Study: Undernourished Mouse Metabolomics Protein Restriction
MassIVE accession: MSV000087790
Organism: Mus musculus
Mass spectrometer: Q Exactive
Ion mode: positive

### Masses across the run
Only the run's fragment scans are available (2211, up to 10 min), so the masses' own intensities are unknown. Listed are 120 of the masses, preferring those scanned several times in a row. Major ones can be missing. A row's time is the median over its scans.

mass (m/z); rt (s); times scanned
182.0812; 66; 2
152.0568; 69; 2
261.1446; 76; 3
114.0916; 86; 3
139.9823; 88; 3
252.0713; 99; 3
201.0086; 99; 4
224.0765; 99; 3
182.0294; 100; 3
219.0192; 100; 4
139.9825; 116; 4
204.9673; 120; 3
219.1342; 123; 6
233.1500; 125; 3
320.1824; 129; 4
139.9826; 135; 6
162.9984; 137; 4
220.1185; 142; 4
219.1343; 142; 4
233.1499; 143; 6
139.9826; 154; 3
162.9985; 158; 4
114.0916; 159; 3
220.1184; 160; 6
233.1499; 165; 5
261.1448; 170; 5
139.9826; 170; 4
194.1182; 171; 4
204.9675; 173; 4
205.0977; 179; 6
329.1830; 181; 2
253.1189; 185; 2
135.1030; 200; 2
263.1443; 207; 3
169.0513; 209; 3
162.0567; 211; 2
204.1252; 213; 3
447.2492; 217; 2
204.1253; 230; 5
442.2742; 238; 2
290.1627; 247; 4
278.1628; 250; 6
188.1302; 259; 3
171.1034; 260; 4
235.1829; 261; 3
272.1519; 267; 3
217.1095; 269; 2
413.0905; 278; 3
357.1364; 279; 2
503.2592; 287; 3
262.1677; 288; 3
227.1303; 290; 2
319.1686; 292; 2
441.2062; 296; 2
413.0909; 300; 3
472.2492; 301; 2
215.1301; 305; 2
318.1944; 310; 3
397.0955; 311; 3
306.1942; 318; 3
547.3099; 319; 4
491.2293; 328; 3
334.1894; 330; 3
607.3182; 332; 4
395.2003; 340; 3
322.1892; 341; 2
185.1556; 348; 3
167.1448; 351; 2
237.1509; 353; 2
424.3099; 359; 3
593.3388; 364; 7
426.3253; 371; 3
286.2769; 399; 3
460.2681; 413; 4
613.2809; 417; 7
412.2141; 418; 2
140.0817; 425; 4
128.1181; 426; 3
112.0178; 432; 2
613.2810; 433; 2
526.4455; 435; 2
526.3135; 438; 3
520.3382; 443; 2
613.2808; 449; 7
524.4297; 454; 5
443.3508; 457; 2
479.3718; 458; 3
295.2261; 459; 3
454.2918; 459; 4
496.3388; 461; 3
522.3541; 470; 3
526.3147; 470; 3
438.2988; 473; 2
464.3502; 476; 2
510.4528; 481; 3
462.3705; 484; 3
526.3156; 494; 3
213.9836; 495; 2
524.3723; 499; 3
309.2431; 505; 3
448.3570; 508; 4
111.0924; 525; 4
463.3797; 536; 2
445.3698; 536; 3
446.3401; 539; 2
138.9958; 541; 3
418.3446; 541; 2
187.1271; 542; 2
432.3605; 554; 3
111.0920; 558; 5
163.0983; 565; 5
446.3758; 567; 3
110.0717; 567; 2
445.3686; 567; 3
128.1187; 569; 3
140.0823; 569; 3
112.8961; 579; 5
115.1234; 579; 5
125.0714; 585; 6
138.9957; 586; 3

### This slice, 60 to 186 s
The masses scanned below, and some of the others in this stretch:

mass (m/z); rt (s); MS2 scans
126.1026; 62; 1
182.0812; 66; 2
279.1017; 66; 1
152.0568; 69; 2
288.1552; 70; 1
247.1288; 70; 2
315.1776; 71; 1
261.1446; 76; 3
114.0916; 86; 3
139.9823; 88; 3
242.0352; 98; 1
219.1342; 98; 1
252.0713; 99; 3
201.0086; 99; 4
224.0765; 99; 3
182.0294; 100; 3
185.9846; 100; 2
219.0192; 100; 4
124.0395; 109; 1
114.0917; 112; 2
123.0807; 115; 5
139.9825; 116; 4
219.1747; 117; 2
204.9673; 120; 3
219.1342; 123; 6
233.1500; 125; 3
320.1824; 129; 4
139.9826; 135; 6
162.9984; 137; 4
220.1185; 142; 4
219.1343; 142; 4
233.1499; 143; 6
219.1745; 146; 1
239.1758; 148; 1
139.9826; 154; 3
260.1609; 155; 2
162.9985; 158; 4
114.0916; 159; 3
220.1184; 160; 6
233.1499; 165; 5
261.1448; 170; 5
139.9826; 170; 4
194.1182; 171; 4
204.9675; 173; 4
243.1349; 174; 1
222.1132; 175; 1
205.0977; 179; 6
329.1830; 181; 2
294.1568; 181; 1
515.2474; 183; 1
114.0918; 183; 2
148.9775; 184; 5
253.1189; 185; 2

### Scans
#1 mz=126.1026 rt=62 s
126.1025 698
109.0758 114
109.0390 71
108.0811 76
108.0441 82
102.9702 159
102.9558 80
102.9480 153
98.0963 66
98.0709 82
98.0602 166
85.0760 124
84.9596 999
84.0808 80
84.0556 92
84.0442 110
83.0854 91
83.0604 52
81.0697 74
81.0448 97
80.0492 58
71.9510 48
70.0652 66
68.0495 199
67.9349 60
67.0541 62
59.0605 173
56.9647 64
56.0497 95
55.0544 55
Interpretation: Ion formula probably C6H12N3+.

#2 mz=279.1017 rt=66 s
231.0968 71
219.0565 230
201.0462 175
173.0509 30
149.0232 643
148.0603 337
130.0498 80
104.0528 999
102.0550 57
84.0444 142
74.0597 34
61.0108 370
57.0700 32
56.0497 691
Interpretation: Candidate ion formulas, none certain: C10H19N2O5S+ 0.54. The first would be C10H18N2O5S as [M+H]+. Under C10H19N2O5S+: fragment formulas: 231.0968 C9H15N2O5+, 149.0232 C8H5O3+, 148.0603 C5H10NO4+, 130.0498 C5H8NO3+, 104.0528 C4H10NS+, 102.0550 C4H8NO2+, 84.0444 C4H6NO+, 61.0108 C2H5S+, 56.0497 C3H6N+. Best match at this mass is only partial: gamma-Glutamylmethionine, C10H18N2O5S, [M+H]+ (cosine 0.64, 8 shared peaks). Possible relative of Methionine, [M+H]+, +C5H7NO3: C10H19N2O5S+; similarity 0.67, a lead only.

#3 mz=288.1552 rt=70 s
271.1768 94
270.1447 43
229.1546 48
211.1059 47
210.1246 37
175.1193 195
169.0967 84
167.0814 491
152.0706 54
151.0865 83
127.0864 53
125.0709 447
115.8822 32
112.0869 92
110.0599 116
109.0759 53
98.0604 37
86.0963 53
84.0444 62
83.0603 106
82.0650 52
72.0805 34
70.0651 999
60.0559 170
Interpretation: Ion formula probably C12H22N3O5+. Estimated probability 0.67.
Peak formulas, by exact mass:
  270.1447 C12H20N3O4+ (loss of H2O)
  229.1546 C11H21N2O3+ (loss of CHNO2)
  211.1059 C10H15N2O3+ (loss of C2H7NO2)
  169.0967 C8H13N2O2+
  167.0814 C8H11N2O2+
  152.0706 C8H10NO2+
  151.0865 C8H11N2O+
  127.0864 C6H11N2O+
  125.0709 C6H9N2O+
  112.0869 C5H10N3+
  110.0599 C6H8NO+
  109.0759 C6H9N2+
  86.0963 C5H12N+
  84.0444 C4H6NO+
  83.0603 C4H7N2+
  82.0650 C5H8N+
  70.0651 C4H8N+

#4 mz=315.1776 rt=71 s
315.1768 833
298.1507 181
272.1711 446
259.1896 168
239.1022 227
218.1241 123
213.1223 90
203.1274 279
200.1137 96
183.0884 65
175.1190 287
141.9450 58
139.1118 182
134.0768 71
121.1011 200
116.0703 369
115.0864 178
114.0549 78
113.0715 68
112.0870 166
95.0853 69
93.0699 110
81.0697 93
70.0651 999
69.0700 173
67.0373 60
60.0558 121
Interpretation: C12H23N6O4+; most likely C12H22N6O4 as [M+H]+. No structure assigned. Estimated probability 0.99. Class: Polypeptides.
Peak formulas, by exact mass:
  315.1768 C12H23N6O4+ precursor
  298.1507 C12H20N5O4+ (loss of NH3)
  272.1711 C11H22N5O3+ (loss of HNCO)
  259.1896 C10H23N6O2+ (loss of C2O2)
  218.1241 C7H16N5O3+ (loss of C5H7NO)
  200.1137 C7H14N5O2+
  183.0884 C7H11N4O2+
  175.1190 C6H15N4O2+
  116.0703 C5H10NO2+
  115.0864 C5H11N2O+
  114.0549 C5H8NO2+
  113.0715 C5H9N2O+
  112.0870 C5H10N3+
  95.0853 C7H11+
  93.0699 C7H9+
  81.0697 C6H9+
  70.0651 C4H8N+
  69.0700 C5H9+

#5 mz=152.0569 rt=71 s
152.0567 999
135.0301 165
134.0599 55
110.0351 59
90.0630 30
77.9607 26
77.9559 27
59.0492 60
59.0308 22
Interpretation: Composition C5H6N5O+; not identified further. Estimated probability 0.98. Class: Imidazopyrimidines.
Peak formulas, by exact mass:
  152.0567 C5H6N5O+ precursor
  135.0301 C5H3N4O+ (loss of NH3)
  110.0351 C4H4N3O+ (loss of CH2N2)

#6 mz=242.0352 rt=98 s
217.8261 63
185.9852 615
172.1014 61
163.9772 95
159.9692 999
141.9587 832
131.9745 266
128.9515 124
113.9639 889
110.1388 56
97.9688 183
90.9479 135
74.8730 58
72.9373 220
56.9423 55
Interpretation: Likely inorganic or metal-containing ion. Estimated probability 0.80.

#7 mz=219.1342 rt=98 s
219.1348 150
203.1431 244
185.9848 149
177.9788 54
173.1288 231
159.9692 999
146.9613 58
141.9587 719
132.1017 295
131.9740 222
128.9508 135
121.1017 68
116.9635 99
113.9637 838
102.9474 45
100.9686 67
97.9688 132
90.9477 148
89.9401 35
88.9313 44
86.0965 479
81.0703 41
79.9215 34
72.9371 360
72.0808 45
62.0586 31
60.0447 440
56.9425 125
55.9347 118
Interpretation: Ion formula probably C9H19N2O4+. This scan alone may not settle the call. Some main peaks are unassigned, so the spectrum may be mixed.

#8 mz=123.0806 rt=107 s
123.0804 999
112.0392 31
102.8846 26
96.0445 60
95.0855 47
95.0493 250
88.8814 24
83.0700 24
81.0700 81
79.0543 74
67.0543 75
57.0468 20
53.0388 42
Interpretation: C8H11O+; most likely C8H10O as [M+H]+. No structure assigned. Estimated probability 0.93.
Peak formulas, by exact mass:
  123.0804 C8H11O+ precursor
  95.0855 C7H11+ (loss of CO)
  95.0493 C6H7O+ (loss of C2H4)
  81.0700 C6H9+ (loss of C2H2O)
  79.0543 C6H7+ (loss of C2H4O)
  67.0543 C5H7+ (loss of C3H4O)
  53.0388 C4H5+ (loss of C4H6O)
Structure candidates for C8H10O [M+H]+, most likely first:
  4-Ethylphenol, CCc1ccc(O)cc1: 0.33
  2-Ethylphenol, CCc1ccccc1O: 0.05
  3-Ethylphenol, CCc1cccc(O)c1: 0.05
  something else: 0.57

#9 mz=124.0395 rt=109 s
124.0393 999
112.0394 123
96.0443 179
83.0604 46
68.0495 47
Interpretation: Composition C6H6NO2+; not identified further. Estimated probability 0.98.
Peak formulas, by exact mass:
  124.0393 C6H6NO2+ precursor
  96.0443 C5H6NO+ (loss of CO)
  68.0495 C4H6N+ (loss of C2O2)
Structure candidates for C6H5NO2 [M+H]+, most likely first:
  5-hydroxypyridine-2-carbaldehyde, O=Cc1ccc(O)cn1: 0.10
  3-hydroxypyridine-2-carbaldehyde, O=Cc1ncccc1O: 0.04
  4-oxo-1H-pyridine-2-carbaldehyde, O=Cc1cc(=O)cc[nH]1: 0.04
  [1,3]dioxolo[4,5-b]pyridine, c1cnc2c(c1)OCO2: 0.04
  something else: 0.78

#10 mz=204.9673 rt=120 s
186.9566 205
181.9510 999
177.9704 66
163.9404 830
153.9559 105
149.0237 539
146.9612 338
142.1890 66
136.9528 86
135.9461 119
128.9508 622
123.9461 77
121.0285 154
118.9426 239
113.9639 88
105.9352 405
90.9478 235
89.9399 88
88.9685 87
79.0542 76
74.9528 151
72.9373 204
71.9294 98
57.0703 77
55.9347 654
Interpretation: Likely inorganic or metal-containing ion. Estimated probability 0.80.

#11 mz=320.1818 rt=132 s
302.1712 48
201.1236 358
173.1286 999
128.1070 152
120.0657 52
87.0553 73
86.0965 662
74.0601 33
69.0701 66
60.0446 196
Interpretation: C13H26N3O6+; most likely C13H25N3O6 as [M+H]+. No structure assigned. Estimated probability 1.00. Class: Polypeptides.
Peak formulas, by exact mass:
  302.1712 C13H24N3O5+ (loss of H2O)
  201.1236 C9H17N2O3+
  173.1286 C8H17N2O2+
  128.1070 C7H14NO+
  120.0657 C4H10NO3+
  87.0553 C3H7N2O+
  86.0965 C5H12N+
  69.0701 C5H9+
  60.0446 C2H6NO+
Structure candidates for C13H25N3O6 [M+H]+, most likely first:
  Ser-Ile-Thr, CCC(C)C(NC(=O)C(N)CO)C(=O)NC(C(=O)O)C(C)O: 0.43
  Ser-Leu-Thr, CC(C)CC(NC(=O)C(N)CO)C(=O)NC(C(=O)O)C(C)O: 0.07
  something else: 0.50

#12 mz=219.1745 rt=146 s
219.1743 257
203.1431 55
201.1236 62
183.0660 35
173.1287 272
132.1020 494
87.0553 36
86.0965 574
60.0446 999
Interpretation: Unknown.

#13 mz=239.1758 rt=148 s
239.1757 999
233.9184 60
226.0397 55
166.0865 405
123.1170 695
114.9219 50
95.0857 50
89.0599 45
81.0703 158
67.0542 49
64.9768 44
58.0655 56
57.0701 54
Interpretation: C13H23N2O2+; most likely C13H22N2O2 as [M+H]+. No structure assigned. Estimated probability 0.97.
Peak formulas, by exact mass:
  239.1757 C13H23N2O2+ precursor
  166.0865 C9H12NO2+ (loss of C4H11N)
  123.1170 C9H15+
  95.0857 C7H11+
  81.0703 C6H9+
  67.0542 C5H7+
  58.0655 C3H8N+
  57.0701 C4H9+
Structure candidates for C13H22N2O2 [M+H]+, most likely first:
  1-(2,2,6,6-tetramethylpiperidin-4-yl)pyrrolidine-2,5-dione, CC1(C)CC(N2C(=O)CCC2=O)CC(C)(C)N1: 0.49
  1-(2,2,6,6-tetramethylpiperidin-4-yl)pyrrolidine-2,4-dione, CC1(C)CC(N2CC(=O)CC2=O)CC(C)(C)N1: 0.12
  3-(2,2,6,6-tetramethylpiperidin-4-yl)pyrrolidine-2,5-dione, CC1(C)CC(C2CC(=O)NC2=O)CC(C)(C)N1: 0.04
  something else: 0.35

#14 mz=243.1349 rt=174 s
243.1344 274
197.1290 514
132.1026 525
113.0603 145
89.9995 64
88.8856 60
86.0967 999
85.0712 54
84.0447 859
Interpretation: Composition C11H19N2O4+; not identified further. Estimated probability 1.00. Class: Carboxylic acids and derivatives.
Peak formulas, by exact mass:
  243.1344 C11H19N2O4+ precursor
  197.1290 C10H17N2O2+ (loss of CH2O2)
  132.1026 C6H14NO2+
  113.0603 C6H9O2+
  86.0967 C5H12N+
  84.0447 C4H6NO+

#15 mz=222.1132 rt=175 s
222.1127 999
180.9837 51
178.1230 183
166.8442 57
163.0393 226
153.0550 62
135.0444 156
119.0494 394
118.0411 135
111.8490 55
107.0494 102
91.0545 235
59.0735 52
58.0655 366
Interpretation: Composition C12H16NO3+; not identified further. Estimated probability 1.00.
Peak formulas, by exact mass:
  222.1127 C12H16NO3+ precursor
  178.1230 C11H16NO+ (loss of CO2)
  163.0393 C9H7O3+ (loss of C3H9N)
  153.0550 C8H9O3+ (loss of C4H7N)
  135.0444 C8H7O2+ (loss of C4H9NO)
  119.0494 C8H7O+
  107.0494 C7H7O+
  91.0545 C7H7+
  58.0655 C3H8N+

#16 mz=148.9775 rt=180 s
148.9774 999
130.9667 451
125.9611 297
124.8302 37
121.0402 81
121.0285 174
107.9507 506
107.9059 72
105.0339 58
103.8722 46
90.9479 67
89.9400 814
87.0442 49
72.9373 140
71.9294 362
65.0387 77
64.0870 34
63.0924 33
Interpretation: Likely inorganic or metal-containing ion. Estimated probability 0.80.

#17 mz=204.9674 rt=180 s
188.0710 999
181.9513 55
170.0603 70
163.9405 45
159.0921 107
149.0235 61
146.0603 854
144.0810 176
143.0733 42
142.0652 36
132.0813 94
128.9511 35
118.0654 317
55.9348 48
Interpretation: Likely inorganic or metal-containing ion. This scan alone may not settle the call. Estimated probability 0.77.

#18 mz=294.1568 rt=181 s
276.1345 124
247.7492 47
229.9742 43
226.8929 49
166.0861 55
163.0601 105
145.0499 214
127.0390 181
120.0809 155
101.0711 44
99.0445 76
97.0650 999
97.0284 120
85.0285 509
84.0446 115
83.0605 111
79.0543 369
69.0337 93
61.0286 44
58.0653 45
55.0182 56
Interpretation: C12H24NO7+; most likely C12H20O7 as [M+NH4]+. No structure assigned. Estimated probability 0.97.
Peak formulas, by exact mass:
  166.0861 C9H12NO2+
  163.0601 C6H11O5+
  145.0499 C6H9O4+
  127.0390 C6H7O3+
  99.0445 C5H7O2+
  97.0650 C6H9O+
  97.0284 C5H5O2+
  85.0285 C4H5O2+
  79.0543 C6H7+
  69.0337 C4H5O+
  61.0286 C2H5O2+
  55.0182 C3H3O+
Structure candidates for C12H20O7 [M+NH4]+, most likely first:
  O=C1CCC(OC2OC(CO)C(O)C(O)C2O)CC1: 0.07
  OCC1OC(OC2CC=CCC2O)C(O)C(O)C1O (in silico): 0.06
  something else: 0.87

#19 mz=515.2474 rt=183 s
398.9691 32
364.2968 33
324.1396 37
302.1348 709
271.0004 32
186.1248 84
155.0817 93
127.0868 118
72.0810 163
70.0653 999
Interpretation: C21H35N6O9+; most likely C21H34N6O9 as [M+H]+. No structure assigned. Estimated probability 0.99. Class: Carboxylic acids and derivatives.
Peak formulas, by exact mass:
  302.1348 C12H20N3O6+
  186.1248 C8H16N3O2+
  155.0817 C7H11N2O2+
  127.0868 C6H11N2O+
  72.0810 C4H10N+
  70.0653 C4H8N+
Structure candidates for C21H34N6O9 [M+H]+, most likely first:
  CC(C)C(NC(=O)C(N)CC(N)=O)C(=O)N1CCCC1C(=O)NCC(=O)NC(CCC(=O)O)C(=O)O (in silico): 0.21
  something else: 0.79

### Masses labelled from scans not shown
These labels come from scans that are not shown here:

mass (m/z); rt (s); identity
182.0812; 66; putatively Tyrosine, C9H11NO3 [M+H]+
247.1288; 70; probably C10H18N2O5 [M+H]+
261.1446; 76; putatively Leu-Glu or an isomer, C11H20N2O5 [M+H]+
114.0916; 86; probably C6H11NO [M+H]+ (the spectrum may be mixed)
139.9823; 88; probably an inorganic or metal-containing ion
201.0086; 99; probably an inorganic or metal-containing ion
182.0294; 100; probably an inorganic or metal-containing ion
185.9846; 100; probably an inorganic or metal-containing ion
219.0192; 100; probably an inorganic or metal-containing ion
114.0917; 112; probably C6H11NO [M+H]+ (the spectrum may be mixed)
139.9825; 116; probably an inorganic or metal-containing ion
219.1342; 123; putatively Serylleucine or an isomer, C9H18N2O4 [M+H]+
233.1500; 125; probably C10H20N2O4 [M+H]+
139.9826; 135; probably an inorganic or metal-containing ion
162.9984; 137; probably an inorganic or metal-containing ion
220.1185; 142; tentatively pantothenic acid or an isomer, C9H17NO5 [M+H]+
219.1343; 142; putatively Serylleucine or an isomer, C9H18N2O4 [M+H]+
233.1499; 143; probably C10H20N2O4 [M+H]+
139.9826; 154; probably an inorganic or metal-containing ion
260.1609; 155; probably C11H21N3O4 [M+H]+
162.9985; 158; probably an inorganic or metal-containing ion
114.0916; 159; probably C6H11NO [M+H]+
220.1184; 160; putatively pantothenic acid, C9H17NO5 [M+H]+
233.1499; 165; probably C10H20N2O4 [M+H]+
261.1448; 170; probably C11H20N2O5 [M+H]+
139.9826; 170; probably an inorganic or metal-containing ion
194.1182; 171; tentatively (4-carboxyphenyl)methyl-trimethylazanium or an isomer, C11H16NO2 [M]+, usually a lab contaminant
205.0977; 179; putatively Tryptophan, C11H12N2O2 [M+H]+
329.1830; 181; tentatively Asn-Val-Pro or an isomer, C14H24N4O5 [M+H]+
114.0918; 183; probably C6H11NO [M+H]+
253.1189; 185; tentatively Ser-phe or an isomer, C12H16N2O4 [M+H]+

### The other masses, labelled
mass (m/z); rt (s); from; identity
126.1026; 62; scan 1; tentatively C6H12N3+
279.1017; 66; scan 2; unknown
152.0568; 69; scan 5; C5H6N5O+
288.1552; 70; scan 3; tentatively C12H22N3O5+
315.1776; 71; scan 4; probably C12H22N6O4 [M+H]+
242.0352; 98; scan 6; probably an inorganic or metal-containing ion
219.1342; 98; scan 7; tentatively C9H19N2O4+ (the spectrum may be mixed)
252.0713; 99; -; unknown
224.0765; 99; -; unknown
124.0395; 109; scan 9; C6H6NO2+
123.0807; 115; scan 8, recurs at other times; probably C8H10O [M+H]+ (perhaps background, or a peak's tail)
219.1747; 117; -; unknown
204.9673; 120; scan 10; probably an inorganic or metal-containing ion
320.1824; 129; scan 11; probably C13H25N3O6 [M+H]+
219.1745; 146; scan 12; unknown
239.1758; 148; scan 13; probably C13H22N2O2 [M+H]+
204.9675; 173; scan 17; probably an inorganic or metal-containing ion
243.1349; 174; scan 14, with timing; probably [M+H-H2O]+ of the molecule that gives 261.1448 (C11H20N2O5)
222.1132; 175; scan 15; C12H16NO3+
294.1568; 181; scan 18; probably C12H20O7 [M+NH4]+
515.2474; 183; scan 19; probably C21H34N6O9 [M+H]+
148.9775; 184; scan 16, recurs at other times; probably an inorganic or metal-containing ion (perhaps background, or a peak's tail)

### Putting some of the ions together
- At 170 s, 2 masses probably come from one molecule, C11H20N2O5: 261.1448 [M+H]+ and 243.1349 [M+H-H2O]+.